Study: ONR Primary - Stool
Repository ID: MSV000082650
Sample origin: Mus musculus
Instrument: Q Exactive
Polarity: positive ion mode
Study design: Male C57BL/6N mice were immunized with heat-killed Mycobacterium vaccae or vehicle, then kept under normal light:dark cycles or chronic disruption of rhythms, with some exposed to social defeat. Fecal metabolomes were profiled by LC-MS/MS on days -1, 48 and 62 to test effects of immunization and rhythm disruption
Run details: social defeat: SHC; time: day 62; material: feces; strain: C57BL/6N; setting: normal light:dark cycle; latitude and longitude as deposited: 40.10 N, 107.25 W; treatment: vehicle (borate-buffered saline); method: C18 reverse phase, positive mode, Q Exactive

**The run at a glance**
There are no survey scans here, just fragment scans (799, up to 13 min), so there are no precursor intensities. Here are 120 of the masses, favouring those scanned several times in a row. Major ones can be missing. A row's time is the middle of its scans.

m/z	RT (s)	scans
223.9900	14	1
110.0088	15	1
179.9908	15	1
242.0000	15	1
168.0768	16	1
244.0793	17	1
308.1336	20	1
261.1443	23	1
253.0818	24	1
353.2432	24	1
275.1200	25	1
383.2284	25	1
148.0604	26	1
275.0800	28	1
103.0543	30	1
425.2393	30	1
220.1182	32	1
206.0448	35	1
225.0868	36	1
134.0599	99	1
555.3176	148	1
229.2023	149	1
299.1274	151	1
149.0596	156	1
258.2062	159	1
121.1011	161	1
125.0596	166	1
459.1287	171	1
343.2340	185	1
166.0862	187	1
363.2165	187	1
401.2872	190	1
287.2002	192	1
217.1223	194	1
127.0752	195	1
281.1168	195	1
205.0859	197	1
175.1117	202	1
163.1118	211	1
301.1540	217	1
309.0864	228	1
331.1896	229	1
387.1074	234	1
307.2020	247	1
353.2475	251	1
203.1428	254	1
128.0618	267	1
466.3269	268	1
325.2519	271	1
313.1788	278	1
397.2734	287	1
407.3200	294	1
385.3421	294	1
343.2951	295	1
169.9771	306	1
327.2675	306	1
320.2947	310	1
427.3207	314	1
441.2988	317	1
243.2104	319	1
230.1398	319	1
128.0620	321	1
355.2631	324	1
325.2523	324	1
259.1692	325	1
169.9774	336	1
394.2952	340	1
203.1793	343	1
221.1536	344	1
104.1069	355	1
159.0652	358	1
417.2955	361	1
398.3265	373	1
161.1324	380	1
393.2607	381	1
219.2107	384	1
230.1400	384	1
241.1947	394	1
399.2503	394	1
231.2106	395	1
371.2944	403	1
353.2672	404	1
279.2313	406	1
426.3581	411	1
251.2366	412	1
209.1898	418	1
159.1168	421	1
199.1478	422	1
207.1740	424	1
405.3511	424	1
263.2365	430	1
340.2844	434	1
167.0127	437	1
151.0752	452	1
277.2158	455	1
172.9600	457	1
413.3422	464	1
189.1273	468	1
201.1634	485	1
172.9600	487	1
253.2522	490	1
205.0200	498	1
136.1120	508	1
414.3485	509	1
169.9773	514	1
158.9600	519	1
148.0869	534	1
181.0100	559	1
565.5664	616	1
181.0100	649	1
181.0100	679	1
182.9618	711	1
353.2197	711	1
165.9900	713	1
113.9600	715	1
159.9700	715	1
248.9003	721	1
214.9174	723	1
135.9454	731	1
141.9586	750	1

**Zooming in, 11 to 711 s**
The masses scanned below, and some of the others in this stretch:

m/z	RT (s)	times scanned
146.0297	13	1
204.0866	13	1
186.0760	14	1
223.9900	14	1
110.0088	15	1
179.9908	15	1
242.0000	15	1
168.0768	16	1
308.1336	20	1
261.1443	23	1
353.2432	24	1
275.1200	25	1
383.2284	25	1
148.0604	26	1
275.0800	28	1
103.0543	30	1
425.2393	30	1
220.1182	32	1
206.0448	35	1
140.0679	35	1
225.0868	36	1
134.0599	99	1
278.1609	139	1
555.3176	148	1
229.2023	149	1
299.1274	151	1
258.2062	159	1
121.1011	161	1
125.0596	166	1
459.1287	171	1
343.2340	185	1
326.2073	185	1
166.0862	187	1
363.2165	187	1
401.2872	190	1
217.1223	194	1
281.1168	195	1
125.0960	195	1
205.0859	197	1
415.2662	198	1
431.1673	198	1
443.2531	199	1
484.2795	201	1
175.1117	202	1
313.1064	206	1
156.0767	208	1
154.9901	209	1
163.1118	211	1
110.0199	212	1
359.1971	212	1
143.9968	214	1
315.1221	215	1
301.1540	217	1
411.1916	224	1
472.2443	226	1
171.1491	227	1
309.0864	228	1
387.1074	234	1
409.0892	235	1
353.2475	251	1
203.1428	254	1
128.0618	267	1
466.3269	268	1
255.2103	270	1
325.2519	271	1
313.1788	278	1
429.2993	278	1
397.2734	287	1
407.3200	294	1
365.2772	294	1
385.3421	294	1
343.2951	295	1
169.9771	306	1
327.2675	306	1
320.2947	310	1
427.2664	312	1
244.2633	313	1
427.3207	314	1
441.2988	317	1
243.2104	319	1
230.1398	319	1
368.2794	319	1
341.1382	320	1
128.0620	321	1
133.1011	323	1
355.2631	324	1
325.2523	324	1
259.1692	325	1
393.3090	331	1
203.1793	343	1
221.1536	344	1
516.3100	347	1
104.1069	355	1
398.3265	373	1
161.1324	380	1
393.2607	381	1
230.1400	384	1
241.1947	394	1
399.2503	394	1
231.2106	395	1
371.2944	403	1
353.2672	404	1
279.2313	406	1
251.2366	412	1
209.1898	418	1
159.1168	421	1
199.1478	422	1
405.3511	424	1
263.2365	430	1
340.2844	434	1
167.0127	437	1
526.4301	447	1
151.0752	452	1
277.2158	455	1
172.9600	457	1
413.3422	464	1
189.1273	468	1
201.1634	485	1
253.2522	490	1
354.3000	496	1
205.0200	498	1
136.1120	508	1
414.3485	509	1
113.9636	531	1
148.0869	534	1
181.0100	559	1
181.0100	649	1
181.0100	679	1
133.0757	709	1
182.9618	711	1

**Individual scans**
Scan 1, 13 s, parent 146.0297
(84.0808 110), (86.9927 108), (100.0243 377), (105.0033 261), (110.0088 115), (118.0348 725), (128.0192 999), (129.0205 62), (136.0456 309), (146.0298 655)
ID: Reads as magnesium adduct ion (MgC3H8NO4+). (p = 0.95)

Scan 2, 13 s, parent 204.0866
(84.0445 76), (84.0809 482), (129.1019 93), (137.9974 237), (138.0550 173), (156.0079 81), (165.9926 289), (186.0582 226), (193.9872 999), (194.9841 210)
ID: Best ion formula, uncertain: C8H14NO5+. Much of the strong signal is not assigned to this ion.

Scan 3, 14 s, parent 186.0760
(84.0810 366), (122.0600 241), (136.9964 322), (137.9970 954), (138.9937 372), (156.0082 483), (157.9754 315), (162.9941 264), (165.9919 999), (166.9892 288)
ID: The ion is C8H12NO4+. Another ion of the same compound would help confirm this. Much of the strong signal is not assigned to this ion.

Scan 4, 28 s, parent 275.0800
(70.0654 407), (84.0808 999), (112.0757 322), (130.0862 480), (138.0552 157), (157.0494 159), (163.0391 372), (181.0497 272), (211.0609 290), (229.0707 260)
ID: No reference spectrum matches. Candidate ion formulas, none certain: C10H16N2O5P+, score 0.45. Low-mass fragments fit 138.0552 C7H8NO2+, 130.0862 C6H12NO2+, 112.0757 C6H10NO+, 84.0808 C5H10N+, 70.0654 C4H8N+. Possible markers: 84.0808 (lysine or pipecolate immonium), 70.0654 (proline immonium).

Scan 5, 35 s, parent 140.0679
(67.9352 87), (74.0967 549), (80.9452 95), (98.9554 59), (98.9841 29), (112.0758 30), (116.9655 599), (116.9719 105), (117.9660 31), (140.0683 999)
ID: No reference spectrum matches. No formula scored well.

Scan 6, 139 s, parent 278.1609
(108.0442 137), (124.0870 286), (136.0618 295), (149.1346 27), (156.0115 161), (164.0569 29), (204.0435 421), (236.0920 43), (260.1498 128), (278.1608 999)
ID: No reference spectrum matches. No formula scored well. Losses from the precursor: H2O to 260.1498. Low-mass fragments fit 164.0569 C6H6N5O+, 136.0618 C5H6N5+, 124.0870 C6H10N3+. Possible markers: 136.0618 (protonated adenine).

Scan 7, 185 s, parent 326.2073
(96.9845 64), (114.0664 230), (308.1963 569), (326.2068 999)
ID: Best ion formula, uncertain: C16H28N3O4+. (p = 0.84).
Peak formulas, by exact mass: 114.0664 C4H8N3O+ | 308.1963 C16H26N3O3+ (H2O lost) | 326.2068 precursor

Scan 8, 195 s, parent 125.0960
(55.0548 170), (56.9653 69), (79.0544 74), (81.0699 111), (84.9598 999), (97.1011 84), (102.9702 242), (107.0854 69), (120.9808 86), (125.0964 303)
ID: Ion C8H13O+, likely [M+H]+ of C8H12O; structure open. Much of the strong signal is not assigned to this ion.

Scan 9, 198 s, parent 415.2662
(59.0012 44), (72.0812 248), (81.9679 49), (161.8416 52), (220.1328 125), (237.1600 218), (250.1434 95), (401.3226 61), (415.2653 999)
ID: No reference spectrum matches. No formula scored well. Low-mass fragments fit 72.0812 C4H10N+.

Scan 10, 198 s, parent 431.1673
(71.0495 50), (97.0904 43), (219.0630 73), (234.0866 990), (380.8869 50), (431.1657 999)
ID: Best ion formula, uncertain: C21H28NaO8+. (p = 0.66).
Peak formulas, by exact mass: 71.0495 C4H7O+ | 219.0630 C10H12NaO4+ | 234.0866 C11H15NaO4+• | 431.1657 precursor

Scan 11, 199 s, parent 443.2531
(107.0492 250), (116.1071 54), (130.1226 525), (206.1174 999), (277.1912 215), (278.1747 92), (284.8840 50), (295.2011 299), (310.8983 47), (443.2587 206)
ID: Ion C25H35N2O5+, likely [M+H]+ of C25H34N2O5; structure open. (p = 0.80).
Peak formulas, by exact mass: 107.0492 C7H7O+ | 116.1071 C6H14NO+ | 130.1226 C7H16NO+ | 206.1174 C12H16NO2+ | 277.1912 C16H25N2O2+ (C9H10O3 lost) | 278.1747 C16H24NO3+ (C9H11NO2 lost) | 295.2011 C16H27N2O3+ (C9H8O2 lost) | 443.2587 precursor
Chance of each structure for C25H34N2O5 [M+H]+: O=C(CCc1ccc(O)cc1)NCCCN(CCCCO)C(=O)CCc1ccc(O)cc1 (in silico), p=0.18 | not listed, p=0.82

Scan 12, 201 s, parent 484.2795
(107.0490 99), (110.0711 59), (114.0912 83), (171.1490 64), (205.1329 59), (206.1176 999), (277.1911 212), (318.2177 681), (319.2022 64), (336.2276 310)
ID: Tentatively CC(=O)NCCCCN(CCCNC(=O)CCc1ccc(O)cc1)C(=O)CCc1ccc(O)cc1 (C27H37N3O5, [M+H]+). (p = 0.66). Likely class: Phenols.
Peak formulas, by exact mass: 107.0490 C7H7O+ | 110.0711 C5H8N3+ | 114.0912 C6H12NO+ | 171.1490 C9H19N2O+ | 205.1329 C12H17N2O+ | 206.1176 C12H16NO2+ | 277.1911 C16H25N2O2+ | 318.2177 C18H28N3O2+ (C9H10O3 lost) | 319.2022 C18H27N2O3+ (C9H11NO2 lost) | 336.2276 C18H30N3O3+ (C9H8O2 lost)
Chance of each structure for C27H37N3O5 [M+H]+: CC(=O)NCCCCN(CCCNC(=O)CCc1ccc(O)cc1)C(=O)CCc1ccc(O)cc1, p=0.66 | not listed, p=0.34

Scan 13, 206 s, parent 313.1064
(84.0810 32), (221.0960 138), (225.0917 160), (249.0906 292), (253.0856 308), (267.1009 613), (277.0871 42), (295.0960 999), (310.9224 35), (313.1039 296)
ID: Ion C18H17O5+, likely [M+H]+ of C18H16O5; structure open. (p = 0.89).
Peak formulas, by exact mass: 221.0960 C16H13O+ (C2H4O4 lost) | 225.0917 C15H13O2+ (C3H4O3 lost) | 249.0906 C17H13O2+ (CH2O2 + H2O lost) | 253.0856 C16H13O3+ (C2H4O2 lost) | 267.1009 C17H15O3+ (CH2O2 lost) | 277.0871 C18H13O3+ (2 H2O lost) | 295.0960 C18H15O4+ (H2O lost) | 313.1039 precursor

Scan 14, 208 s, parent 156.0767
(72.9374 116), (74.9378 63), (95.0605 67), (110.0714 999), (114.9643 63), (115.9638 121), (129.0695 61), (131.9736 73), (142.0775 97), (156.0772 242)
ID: Tentatively histidine, NC(Cc1c[nH]cn1)C(=O)O (C6H9N3O2, [M+H]+). (p = 0.55). Likely class: Carboxylic acids and derivatives.
Peak formulas, by exact mass: 95.0605 C5H7N2+ (CH3NO2 lost) | 110.0714 C5H8N3+ (CH2O2 lost) | 156.0772 precursor
Chance of each structure for C6H9N3O2 [M+H]+: histidine, NC(Cc1c[nH]cn1)C(=O)O, p=0.55 | 3-(1-Pyrazolyl)-alanine, NC(Cn1cccn1)C(=O)O, p=0.06 | Cc1ncc(N)n1CC(=O)O (in silico), p=0.05 | not listed, p=0.34

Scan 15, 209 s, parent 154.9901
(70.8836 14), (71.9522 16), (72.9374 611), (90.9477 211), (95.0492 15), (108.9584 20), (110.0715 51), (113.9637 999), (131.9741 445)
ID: Reads as inorganic or metal-containing ion. (p = 0.80)

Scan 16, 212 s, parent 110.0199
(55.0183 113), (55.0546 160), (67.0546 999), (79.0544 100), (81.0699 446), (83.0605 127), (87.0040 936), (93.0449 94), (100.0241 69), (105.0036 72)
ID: Reads as inorganic or metal-containing ion. A better scan would help confirm this. (p = 0.90)

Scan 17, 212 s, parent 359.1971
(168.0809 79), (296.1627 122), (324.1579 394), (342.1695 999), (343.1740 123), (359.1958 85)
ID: Ion C20H27N2O4+, likely [M+H]+ of C20H26N2O4; structure open. A better scan would help confirm this. (p = 0.80).
Peak formulas, by exact mass: 168.0809 C12H10N+ (C8H17NO4 lost) | 342.1695 C20H24NO4+ (NH3 lost) | 359.1958 precursor
Chance of each structure for C20H26N2O4 [M+H]+: O=C(O)CCCCCCCC1NC(C(=O)O)Cc2c1[nH]c1ccccc21 (in silico), p=0.14 | not listed, p=0.86

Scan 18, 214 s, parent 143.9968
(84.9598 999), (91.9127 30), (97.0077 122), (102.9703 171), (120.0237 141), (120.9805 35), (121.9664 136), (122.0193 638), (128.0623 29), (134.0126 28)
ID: Reads as inorganic or metal-containing ion. A better scan would help confirm this. (p = 0.78)

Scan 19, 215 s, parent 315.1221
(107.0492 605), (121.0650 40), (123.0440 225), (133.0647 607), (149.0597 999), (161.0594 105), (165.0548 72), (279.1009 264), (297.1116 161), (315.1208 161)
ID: Ion C18H19O5+, likely [M+H]+ of C18H18O5; structure open. (p = 0.99). Likely class: Furanoid lignans.
Peak formulas, by exact mass: 107.0492 C7H7O+ | 123.0440 C7H7O2+ (C11H12O3 lost) | 133.0647 C9H9O+ (C9H10O4 lost) | 149.0597 C9H9O2+ (C9H10O3 lost) | 161.0594 C10H9O2+ (C8H10O3 lost) | 165.0548 C9H9O3+ (C9H10O2 lost) | 279.1009 C18H15O3+ (2 H2O lost) | 297.1116 C18H17O4+ (H2O lost) | 315.1208 precursor
Chance of each structure for C18H18O5 [M+H]+: 4-Hydroxyenterolactone, O=C1OCC(Cc2cccc(O)c2)C1Cc1ccc(O)c(O)c1, p=0.23 | 4'-Hydroxyenterolactone, O=C1OCC(Cc2ccc(O)c(O)c2)C1Cc1cccc(O)c1, p=0.20 | 5-Hydroxyenterolactone, O=C1OCC(Cc2cccc(O)c2)C1Cc1cc(O)cc(O)c1, p=0.06 | 2'-Hydroxyenterolactone, O=C1OCC(Cc2cccc(O)c2O)C1Cc1cccc(O)c1, p=0.05 | not listed, p=0.46

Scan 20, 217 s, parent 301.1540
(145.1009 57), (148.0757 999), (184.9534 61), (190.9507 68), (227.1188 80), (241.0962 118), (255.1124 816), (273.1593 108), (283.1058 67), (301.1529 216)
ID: The ion is C17H21N2O3+. A better scan would help confirm this. (p = 0.91).
Peak formulas, by exact mass: 145.1009 C11H13+ (C6H8N2O3 lost) | 148.0757 C9H10NO+ (C8H11NO2 lost) | 227.1188 C14H15N2O+ (C3H6O2 lost) | 241.0962 C14H13N2O2+ (C3H8O lost) | 255.1124 C15H15N2O2+ (C2H6O lost) | 273.1593 C16H21N2O2+ (CO lost) | 301.1529 precursor

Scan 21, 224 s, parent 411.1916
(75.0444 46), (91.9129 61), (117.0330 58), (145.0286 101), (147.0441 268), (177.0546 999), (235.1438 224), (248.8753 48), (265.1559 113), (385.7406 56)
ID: [M+H]+ of C23H26N2O5, probably COc1cc(C=CC(=O)NCCCCNC(=O)C=Cc2ccc(O)cc2)ccc1O. (p = 0.71). Likely class: Cinnamic acids and derivatives.
Peak formulas, by exact mass: 75.0444 C3H7O2+ | 117.0330 C8H5O+ | 145.0286 C9H5O2+ | 147.0441 C9H7O2+ coumaroyl acylium | 177.0546 C10H9O3+ feruloyl acylium | 235.1438 C13H19N2O2+ (*NCCCCNC(=O)C=Cc1ccc(O)cc1) | 265.1559 C14H21N2O3+ (C9H6O2 lost)
Chance of each structure for C23H26N2O5 [M+H]+: COc1cc(C=CC(=O)NCCCCNC(=O)C=Cc2ccc(O)cc2)ccc1O, p=0.71 | Coumaroyl feruloylputrescine, COc1cc(C=CC(=O)N(CCCCN)C(=O)C=Cc2ccc(O)cc2)ccc1O, p=0.04 | not listed, p=0.25

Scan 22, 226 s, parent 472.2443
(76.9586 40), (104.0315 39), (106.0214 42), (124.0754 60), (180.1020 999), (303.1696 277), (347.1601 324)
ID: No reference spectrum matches. Candidate ion formulas, none certain: C25H34N3O6+, score 0.44.

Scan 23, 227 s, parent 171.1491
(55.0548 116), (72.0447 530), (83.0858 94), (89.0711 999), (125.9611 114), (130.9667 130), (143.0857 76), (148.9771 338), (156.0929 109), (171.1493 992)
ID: [M+H]+ of C9H18N2O; a weak lead is 3-Cyclohexyl-1,1-dimethylurea, CN(C)C(=O)NC1CCCCC1 or something close to it. (p = 0.63).
Peak formulas, by exact mass: 55.0548 C4H7+ (C5H12N2O lost) | 72.0447 C3H6NO+ (C6H13N lost) | 83.0858 C6H11+ (C3H8N2O lost) | 89.0711 C3H9N2O+ (C6H10 lost) | 171.1493 precursor
Chance of each structure for C9H18N2O [M+H]+: 3-Cyclohexyl-1,1-dimethylurea, CN(C)C(=O)NC1CCCCC1, p=0.46 | not listed, p=0.54

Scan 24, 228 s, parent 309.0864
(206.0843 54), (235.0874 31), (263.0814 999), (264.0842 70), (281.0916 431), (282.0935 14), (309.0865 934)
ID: [M+H]+ of C17H12N2O4, probably Flazin, O=C(O)c1cc2c([nH]c3ccccc32)c(-c2ccc(CO)o2)n1. (p = 0.75).
Peak formulas, by exact mass: 263.0814 C16H11N2O2+ (CH2O2 lost) | 281.0916 C16H13N2O3+ (CO lost) | 309.0865 precursor
Chance of each structure for C17H12N2O4 [M+H]+: Flazin, O=C(O)c1cc2c([nH]c3ccccc32)c(-c2ccc(CO)o2)n1, p=0.75 | not listed, p=0.25

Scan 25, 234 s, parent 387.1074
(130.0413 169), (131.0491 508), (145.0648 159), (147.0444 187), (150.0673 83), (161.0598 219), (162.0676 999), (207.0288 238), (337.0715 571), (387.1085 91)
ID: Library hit: Cleomiscosin A; C20H18O8; [M+H]+; COc1cc(C2Oc3c(OC)cc4ccc(=O)oc4c3OC2CO)ccc1O. (Coumarinolignans).
Peak formulas, by exact mass: 130.0413 C9H6O+• | 131.0491 C9H7O+ | 145.0648 C10H9O+ | 147.0444 C9H7O2+ | 161.0598 C10H9O2+ | 162.0676 C10H10O2+• | 207.0288 C10H7O5+ (C10H12O3 lost) | 337.0715 C19H13O6+ | 387.1085 precursor

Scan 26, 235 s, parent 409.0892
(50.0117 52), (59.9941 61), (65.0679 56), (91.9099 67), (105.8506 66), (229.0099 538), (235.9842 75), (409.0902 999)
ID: Elutes with scan 25, and together they fit one molecule, C20H18O8, as [M+H]+ there and [M+Na]+ here. That would make the ion C20H18NaO8+.
Peak formulas, by exact mass: 229.0099 C10H6NaO5+ (C10H12O3 lost) | 409.0902 precursor
Chance of each structure for C20H18O8 [M+Na]+: Cleomiscosin A, COc1cc(C2Oc3c(OC)cc4ccc(=O)oc4c3OC2CO)ccc1O, p=0.22 | Cleomiscosin B, COc1cc(C2Oc3c(c(OC)cc4ccc(=O)oc34)OC2CO)ccc1O, p=0.03 | not listed, p=0.75

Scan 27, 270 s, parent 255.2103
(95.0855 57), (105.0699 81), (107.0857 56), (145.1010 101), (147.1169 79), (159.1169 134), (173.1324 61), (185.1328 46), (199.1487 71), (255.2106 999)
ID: The ion is C19H27+. (p = 0.96).
Peak formulas, by exact mass: 95.0855 C7H11+ (C12H16 lost) | 105.0699 C8H9+ (C11H18 lost) | 107.0857 C8H11+ (C11H16 lost) | 145.1010 C11H13+ (C8H14 lost) | 147.1169 C11H15+ (C8H12 lost) | 159.1169 C12H15+ (C7H12 lost) | 173.1324 C13H17+ (C6H10 lost) | 185.1328 C14H17+ (C5H10 lost) | 199.1487 C15H19+ (C4H8 lost) | 255.2106 precursor
Chance of each structure: Androsterone, CC12CCC3C(CCC4CC(O)CCC43C)C1CCC2=O as [M+H-2H2O]+, p=0.17 | CC12CCCC1C1=CC=C3C=CCCC3(C)C1CC2 as [M+H]+, p=0.16 | not listed, p=0.67

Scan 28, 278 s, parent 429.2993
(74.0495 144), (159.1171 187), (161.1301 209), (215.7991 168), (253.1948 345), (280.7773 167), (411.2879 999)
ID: The ion is C27H41O4+. (p = 0.96).
Peak formulas, by exact mass: 159.1171 C12H15+ | 253.1948 C19H25+ (C8H16O4 lost) | 411.2879 C27H39O3+ (H2O lost)

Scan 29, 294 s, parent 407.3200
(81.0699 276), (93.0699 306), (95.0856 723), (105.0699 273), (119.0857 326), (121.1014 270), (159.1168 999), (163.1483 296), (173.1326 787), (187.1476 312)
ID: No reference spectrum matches. No formula scored well. Low-mass fragments fit 173.1326 C13H17+, 163.1483 C12H19+, 159.1168 C12H15+, 121.1014 C9H13+, 119.0857 C9H11+, 105.0699 C8H9+, 95.0856 C7H11+, 93.0699 C7H9+, 81.0699 C6H9+.

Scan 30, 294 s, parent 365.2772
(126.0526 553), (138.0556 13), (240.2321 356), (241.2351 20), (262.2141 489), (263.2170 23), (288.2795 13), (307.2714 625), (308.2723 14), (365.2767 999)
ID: [M+Na]+ of C19H38N2O3: Lauramidopropyl betaine, CCCCCCCCCCCC(=O)NCCC[N+](C)(C)CC(=O)[O-], or an isomer much like it. (p = 0.94). Likely class: Carboxylic acids and derivatives.
Peak formulas, by exact mass: 126.0526 C4H9NNaO2+ | 240.2321 C15H30NO+ (C4H8NNaO2 lost) | 262.2141 C15H29NNaO+ (C4H9NO2 lost) | 307.2714 C17H36N2NaO+ (C2H2O2 lost) | 365.2767 precursor

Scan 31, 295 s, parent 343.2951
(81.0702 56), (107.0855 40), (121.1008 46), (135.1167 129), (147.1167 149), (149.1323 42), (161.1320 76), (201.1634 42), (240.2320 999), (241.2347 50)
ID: Appears at about the same time as scan 30, and together they fit one molecule, C19H38N2O3, as [M+Na]+ there and [M+H]+ here. The ion is then C19H39N2O3+.
Peak formulas, by exact mass: 81.0702 C6H9+ | 107.0855 C8H11+ | 121.1008 C9H13+ | 135.1167 C10H15+ | 147.1167 C11H15+ | 149.1323 C11H17+ | 161.1320 C12H17+ | 240.2320 C15H30NO+ (C4H9NO2 lost)

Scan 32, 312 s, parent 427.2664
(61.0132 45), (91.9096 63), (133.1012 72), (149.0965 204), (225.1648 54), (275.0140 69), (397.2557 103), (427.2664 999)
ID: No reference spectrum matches. Candidate ion formulas, none certain: C21H40NaO7+, score 0.29. Losses from the precursor: CH2O to 397.2557. Low-mass fragments fit 149.0965 C10H13O+, 133.1012 C10H13+.

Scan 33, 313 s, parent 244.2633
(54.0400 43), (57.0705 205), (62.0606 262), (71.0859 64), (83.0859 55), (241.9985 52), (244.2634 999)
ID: Ion C15H34NO+, likely [M+H]+ of C15H33NO; structure open. (p = 0.95).
Peak formulas, by exact mass: 57.0705 C4H9+ (C11H25NO lost) | 62.0606 C2H8NO+ (C13H26 lost) | 71.0859 C5H11+ (C10H23NO lost) | 83.0859 C6H11+ | 244.2634 precursor
Chance of each structure for C15H33NO [M+H]+: 2-(tridecan-2-ylamino)ethanol, CCCCCCCCCCCC(C)NCCO, p=0.15 | not listed, p=0.85

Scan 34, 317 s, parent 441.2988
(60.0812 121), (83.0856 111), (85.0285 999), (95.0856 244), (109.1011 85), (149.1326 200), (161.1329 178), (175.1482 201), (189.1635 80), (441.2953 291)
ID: Ion C28H41O4+, likely [M+H]+ of C28H40O4; structure open. A better scan would help confirm this. (p = 0.78).
Peak formulas, by exact mass: 83.0856 C6H11+ | 85.0285 C4H5O2+ | 95.0856 C7H11+ | 109.1011 C8H13+ | 149.1326 C11H17+ | 161.1329 C12H17+ | 175.1482 C13H19+ | 189.1635 C14H21+ | 441.2953 precursor

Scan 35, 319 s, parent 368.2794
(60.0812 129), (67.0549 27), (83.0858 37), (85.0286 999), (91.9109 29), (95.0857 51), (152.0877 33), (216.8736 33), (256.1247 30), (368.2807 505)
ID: The ion is C21H38NO4+. (p = 0.99). Likely class: Fatty Acyls.
Peak formulas, by exact mass: 60.0812 C3H10N+ | 85.0286 C4H5O2+ | 95.0857 C7H11+ | 368.2807 precursor

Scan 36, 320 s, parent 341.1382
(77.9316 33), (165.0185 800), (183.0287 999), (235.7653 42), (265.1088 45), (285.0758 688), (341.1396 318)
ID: The ion is C20H21O5+. (p = 1.00). Likely class: Flavonoids.
Peak formulas, by exact mass: 165.0185 C8H5O4+ (C12H16O lost) | 183.0287 C8H7O5+ (C12H14 lost) | 285.0758 C16H13O5+ (C4H8 lost) | 341.1396 precursor

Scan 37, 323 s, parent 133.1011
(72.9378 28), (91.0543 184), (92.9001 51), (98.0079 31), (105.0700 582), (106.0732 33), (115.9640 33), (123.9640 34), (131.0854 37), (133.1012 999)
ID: Ion C10H13+, likely [M+H-H2O]+ of C10H14O; structure open. A better scan would help confirm this. (p = 0.74).
Peak formulas, by exact mass: 91.0543 C7H7+ (C3H6 lost) | 105.0700 C8H9+ (C2H4 lost) | 133.1012 precursor
Chance of each structure for C10H14O [M+H-H2O]+: Perillaldehyde, C=C(C)C1CC=C(C=O)CC1, p=0.07 | p-Cymen-8-ol, Cc1ccc(C(C)(C)O)cc1, p=0.04 | not listed, p=0.89

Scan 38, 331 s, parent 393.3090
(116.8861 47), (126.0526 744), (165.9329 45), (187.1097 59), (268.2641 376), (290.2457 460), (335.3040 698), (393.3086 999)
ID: [M+Na]+ of C21H42N2O3; probably Myristamidopropyl betaine, CCCCCCCCCCCCCC(=O)NCCC[N+](C)(C)CC(=O)[O-] or a near isomer. (p = 0.74). Likely class: Carboxylic acids and derivatives.
Peak formulas, by exact mass: 126.0526 C4H9NNaO2+ | 268.2641 C17H34NO+ (C4H8NNaO2 lost) | 290.2457 C17H33NNaO+ (C4H9NO2 lost) | 335.3040 C19H40N2NaO+ (C2H2O2 lost) | 393.3086 precursor

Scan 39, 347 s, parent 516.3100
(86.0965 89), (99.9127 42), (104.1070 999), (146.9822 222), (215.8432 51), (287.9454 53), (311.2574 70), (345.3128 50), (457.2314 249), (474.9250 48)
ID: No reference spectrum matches. No formula scored well. Low-mass fragments fit 104.1070 C5H14NO+, 86.0965 C5H12N+. Possible markers: 104.1070 (choline).

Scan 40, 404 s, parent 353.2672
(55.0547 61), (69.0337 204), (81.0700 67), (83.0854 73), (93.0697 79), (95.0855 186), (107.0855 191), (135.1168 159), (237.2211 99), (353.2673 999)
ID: Best ion formula, uncertain: C21H37O4+. (p = 0.63).
Peak formulas, by exact mass: 55.0547 C4H7+ | 69.0337 C4H5O+ | 81.0700 C6H9+ | 83.0854 C6H11+ | 93.0697 C7H9+ | 95.0855 C7H11+ | 107.0855 C8H11+ | 135.1168 C10H15+ | 237.2211 C16H29O+ (C5H8O3 lost) | 353.2673 precursor

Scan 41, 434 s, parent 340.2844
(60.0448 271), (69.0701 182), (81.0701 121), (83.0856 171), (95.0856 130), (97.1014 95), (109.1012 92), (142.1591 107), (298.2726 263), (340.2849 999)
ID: Ion C20H38NO3+, likely [M+H]+ of C20H37NO3; structure open. (p = 0.78). Likely class: Fatty Acyls.
Peak formulas, by exact mass: 60.0448 C2H6NO+ | 69.0701 C5H9+ | 81.0701 C6H9+ | 83.0856 C6H11+ | 95.0856 C7H11+ | 97.1014 C7H13+ | 109.1012 C8H13+ | 142.1591 C9H20N+ (C11H18O3 lost) | 340.2849 precursor

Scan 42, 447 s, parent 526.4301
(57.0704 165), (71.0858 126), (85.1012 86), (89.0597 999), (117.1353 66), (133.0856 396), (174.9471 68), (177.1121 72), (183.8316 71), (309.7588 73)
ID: [M+NH4]+ of C27H56O8; a weak lead is CCCCCCCCCCCCCOCCOCCOCCOCCOCCOCCOCCO or something close to it. (p = 0.68). Likely class: Organooxygen compounds.
Peak formulas, by exact mass: 57.0704 C4H9+ | 71.0858 C5H11+ | 85.1012 C6H13+

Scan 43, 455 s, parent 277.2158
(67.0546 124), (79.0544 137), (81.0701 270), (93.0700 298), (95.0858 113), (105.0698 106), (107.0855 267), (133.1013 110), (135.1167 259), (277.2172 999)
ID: Likely the lipid FA 18:3;O (C18H30O3, [M+H-H2O]+). (p = 0.71).
Peak formulas, by exact mass: 67.0546 C5H7+ | 79.0544 C6H7+ (C12H22O2 lost) | 81.0701 C6H9+ (C12H20O2 lost) | 93.0700 C7H9+ (C11H20O2 lost) | 95.0858 C7H11+ (C11H18O2 lost) | 105.0698 C8H9+ (C10H20O2 lost) | 107.0855 C8H11+ (C10H18O2 lost) | 133.1013 C10H13+ (C8H16O2 lost) | 135.1167 C10H15+ (C8H14O2 lost) | 277.2172 precursor

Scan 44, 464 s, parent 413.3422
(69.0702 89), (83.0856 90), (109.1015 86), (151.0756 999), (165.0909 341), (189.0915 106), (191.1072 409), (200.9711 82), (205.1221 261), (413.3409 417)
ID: [M+H]+ of C28H44O2; a weak lead is CC(C)=CCCC(C)CCCC(C)=CCCC1(C)CCc2cc(O)c(C)c(C)c2O1 or something close to it. (p = 0.51). Likely class: Prenol lipids.
Peak formulas, by exact mass: 69.0702 C5H9+ | 83.0856 C6H11+ | 109.1015 C8H13+ | 151.0756 C9H11O2+ | 165.0909 C10H13O2+ | 189.0915 C12H13O2+ | 191.1072 C12H15O2+ | 205.1221 C13H17O2+ | 413.3409 precursor
Chance of each structure for C28H44O2 [M+H]+: CC(C)=CCCC(C)CCCC(C)=CCCC1(C)CCc2cc(O)c(C)c(C)c2O1, p=0.37 | CC(=CCCC1(C)CCc2c(C)c(O)cc(C)c2O1)CCC=C(C)CCCC(C)C, p=0.19 | C=CC(C(C)CCC=C(C)CCCC(C)C)C1(C)CCc2c(C)c(O)cc(C)c2O1, p=0.05 | not listed, p=0.39

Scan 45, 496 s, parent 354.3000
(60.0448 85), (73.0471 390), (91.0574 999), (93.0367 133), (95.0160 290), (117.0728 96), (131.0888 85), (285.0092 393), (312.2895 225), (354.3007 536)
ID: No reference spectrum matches. No formula scored well. Losses from the precursor: C2H2O to 312.2895. Low-mass fragments fit 60.0448 C2H6NO+.

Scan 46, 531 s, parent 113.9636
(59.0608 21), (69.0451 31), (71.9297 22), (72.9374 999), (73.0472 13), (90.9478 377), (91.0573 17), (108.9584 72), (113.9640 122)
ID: Reads as iron adduct ion (FeC2H4NO+). (p = 0.97)

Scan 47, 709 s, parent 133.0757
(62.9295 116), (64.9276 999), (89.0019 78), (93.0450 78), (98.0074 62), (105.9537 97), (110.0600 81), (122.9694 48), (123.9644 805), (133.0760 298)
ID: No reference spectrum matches. No formula scored well. Low-mass fragments fit 93.0450 C5H5N2+.

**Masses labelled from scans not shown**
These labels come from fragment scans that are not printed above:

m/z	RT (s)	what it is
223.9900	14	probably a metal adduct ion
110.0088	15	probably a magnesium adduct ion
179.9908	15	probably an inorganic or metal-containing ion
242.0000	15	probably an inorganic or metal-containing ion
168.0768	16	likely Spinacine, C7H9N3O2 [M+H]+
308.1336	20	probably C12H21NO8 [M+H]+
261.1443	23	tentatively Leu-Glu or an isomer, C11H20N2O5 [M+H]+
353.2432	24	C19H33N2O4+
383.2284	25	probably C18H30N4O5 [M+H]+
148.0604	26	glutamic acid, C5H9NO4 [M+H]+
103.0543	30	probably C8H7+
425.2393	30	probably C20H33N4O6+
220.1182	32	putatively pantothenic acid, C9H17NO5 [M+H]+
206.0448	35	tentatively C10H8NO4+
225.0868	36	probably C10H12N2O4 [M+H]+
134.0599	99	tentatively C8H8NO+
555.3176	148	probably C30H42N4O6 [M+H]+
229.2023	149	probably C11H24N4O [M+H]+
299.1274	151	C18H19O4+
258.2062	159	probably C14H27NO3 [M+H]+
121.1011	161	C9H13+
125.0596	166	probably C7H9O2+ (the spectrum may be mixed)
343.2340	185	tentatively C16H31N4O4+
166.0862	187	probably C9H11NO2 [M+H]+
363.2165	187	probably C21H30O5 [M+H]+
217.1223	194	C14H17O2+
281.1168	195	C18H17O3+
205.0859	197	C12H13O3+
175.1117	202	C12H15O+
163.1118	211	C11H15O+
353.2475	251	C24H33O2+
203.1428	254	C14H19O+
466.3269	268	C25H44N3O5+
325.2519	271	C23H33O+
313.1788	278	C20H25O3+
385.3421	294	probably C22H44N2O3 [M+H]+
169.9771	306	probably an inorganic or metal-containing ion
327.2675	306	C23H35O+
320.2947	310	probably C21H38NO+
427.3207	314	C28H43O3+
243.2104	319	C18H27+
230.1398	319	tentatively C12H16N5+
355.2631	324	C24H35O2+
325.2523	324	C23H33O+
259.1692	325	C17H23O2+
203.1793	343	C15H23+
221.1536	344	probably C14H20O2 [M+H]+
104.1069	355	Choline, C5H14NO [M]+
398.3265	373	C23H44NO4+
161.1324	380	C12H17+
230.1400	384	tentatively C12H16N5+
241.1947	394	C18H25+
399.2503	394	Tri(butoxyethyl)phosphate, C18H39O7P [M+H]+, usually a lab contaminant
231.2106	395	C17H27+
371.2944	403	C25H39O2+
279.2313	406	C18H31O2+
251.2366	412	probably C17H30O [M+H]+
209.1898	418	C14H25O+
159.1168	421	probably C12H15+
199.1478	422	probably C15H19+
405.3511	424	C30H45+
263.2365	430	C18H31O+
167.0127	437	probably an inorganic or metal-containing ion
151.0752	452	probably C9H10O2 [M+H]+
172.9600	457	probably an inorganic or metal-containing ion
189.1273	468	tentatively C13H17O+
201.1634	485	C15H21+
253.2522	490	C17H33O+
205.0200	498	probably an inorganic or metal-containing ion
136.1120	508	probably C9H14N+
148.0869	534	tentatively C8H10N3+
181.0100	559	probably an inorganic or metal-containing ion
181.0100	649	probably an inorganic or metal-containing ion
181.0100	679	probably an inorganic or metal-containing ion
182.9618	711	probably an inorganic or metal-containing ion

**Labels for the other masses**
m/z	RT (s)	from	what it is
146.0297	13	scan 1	probably a magnesium adduct ion
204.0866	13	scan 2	tentatively C8H14NO5+ (the spectrum may be mixed)
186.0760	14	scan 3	probably C8H12NO4+ (the spectrum may be mixed)
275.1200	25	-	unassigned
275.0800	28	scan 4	unassigned
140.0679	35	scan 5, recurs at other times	unassigned (perhaps background, or a peak's tail)
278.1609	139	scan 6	unassigned
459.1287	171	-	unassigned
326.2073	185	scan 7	tentatively C16H28N3O4+
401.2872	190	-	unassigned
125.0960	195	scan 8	probably C8H12O [M+H]+ (the spectrum may be mixed)
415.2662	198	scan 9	unassigned
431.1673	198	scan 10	tentatively C21H28NaO8+
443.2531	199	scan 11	probably C25H34N2O5 [M+H]+
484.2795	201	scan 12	tentatively CC(=O)NCCCCN(CCCNC(=O)CCc1ccc(O)cc1)C(=O)CCc1ccc(O)cc1, C27H37N3O5 [M+H]+
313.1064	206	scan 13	probably C18H16O5 [M+H]+
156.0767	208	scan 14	tentatively histidine, C6H9N3O2 [M+H]+
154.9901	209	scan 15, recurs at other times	probably an inorganic or metal-containing ion (perhaps background, or a peak's tail)
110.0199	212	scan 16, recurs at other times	probably an inorganic or metal-containing ion (perhaps background, or a peak's tail)
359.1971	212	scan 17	probably C20H26N2O4 [M+H]+
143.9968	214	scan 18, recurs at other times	probably an inorganic or metal-containing ion (perhaps background, or a peak's tail)
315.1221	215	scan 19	probably C18H18O5 [M+H]+
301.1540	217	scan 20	probably C17H21N2O3+
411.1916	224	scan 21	likely COc1cc(C=CC(=O)NCCCCNC(=O)C=Cc2ccc(O)cc2)ccc1O, C23H26N2O5 [M+H]+
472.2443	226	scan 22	unassigned
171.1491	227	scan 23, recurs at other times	tentatively 3-Cyclohexyl-1,1-dimethylurea or an isomer, C9H18N2O [M+H]+ (perhaps background, or a peak's tail)
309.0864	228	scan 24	likely Flazin, C17H12N2O4 [M+H]+
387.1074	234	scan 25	putatively Cleomiscosin A, C20H18O8 [M+H]+
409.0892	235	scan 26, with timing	probably [M+Na]+ of the molecule that gives 387.1074 (putatively Cleomiscosin A)
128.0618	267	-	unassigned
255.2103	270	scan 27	C19H27+
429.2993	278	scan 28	C27H41O4+
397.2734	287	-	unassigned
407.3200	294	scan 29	unassigned
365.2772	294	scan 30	Lauramidopropyl betaine or an isomer, C19H38N2O3 [M+Na]+, usually a lab contaminant
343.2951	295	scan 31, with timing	probably [M+H]+ of the molecule that gives 365.2772 (Lauramidopropyl betaine or an isomer), usually a lab contaminant
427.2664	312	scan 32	unassigned
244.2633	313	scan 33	probably C15H33NO [M+H]+
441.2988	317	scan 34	probably C28H40O4 [M+H]+
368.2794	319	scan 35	C21H38NO4+
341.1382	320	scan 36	C20H21O5+
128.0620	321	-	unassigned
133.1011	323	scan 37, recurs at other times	probably C10H14O [M+H-H2O]+ (perhaps background, or a peak's tail)
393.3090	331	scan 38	likely Myristamidopropyl betaine or an isomer, C21H42N2O3 [M+Na]+, usually a lab contaminant
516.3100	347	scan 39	unassigned
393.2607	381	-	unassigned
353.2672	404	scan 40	tentatively C21H37O4+
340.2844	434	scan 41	probably C20H37NO3 [M+H]+
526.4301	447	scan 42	tentatively CCCCCCCCCCCCCOCCOCCOCCOCCOCCOCCOCCO or an isomer, C27H56O8 [M+NH4]+, usually a lab contaminant
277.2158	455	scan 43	likely FA 18:3;O, C18H30O3 [M+H-H2O]+
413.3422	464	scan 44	tentatively CC(C)=CCCC(C)CCCC(C)=CCCC1(C)CCc2cc(O)c(C)c(C)c2O1 or an isomer, C28H44O2 [M+H]+
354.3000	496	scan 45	unassigned
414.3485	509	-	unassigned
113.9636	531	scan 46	probably an iron adduct ion
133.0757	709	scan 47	unassigned

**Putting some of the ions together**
- At 234 s, 2 masses probably come from one molecule, putatively Cleomiscosin A (C20H18O8): 387.1074 [M+H]+ and 409.0892 [M+Na]+.
- At 294 s, 2 masses probably come from one molecule, Lauramidopropyl betaine or an isomer (C19H38N2O3), usually a lab contaminant: 365.2772 [M+Na]+ and 343.2951 [M+H]+.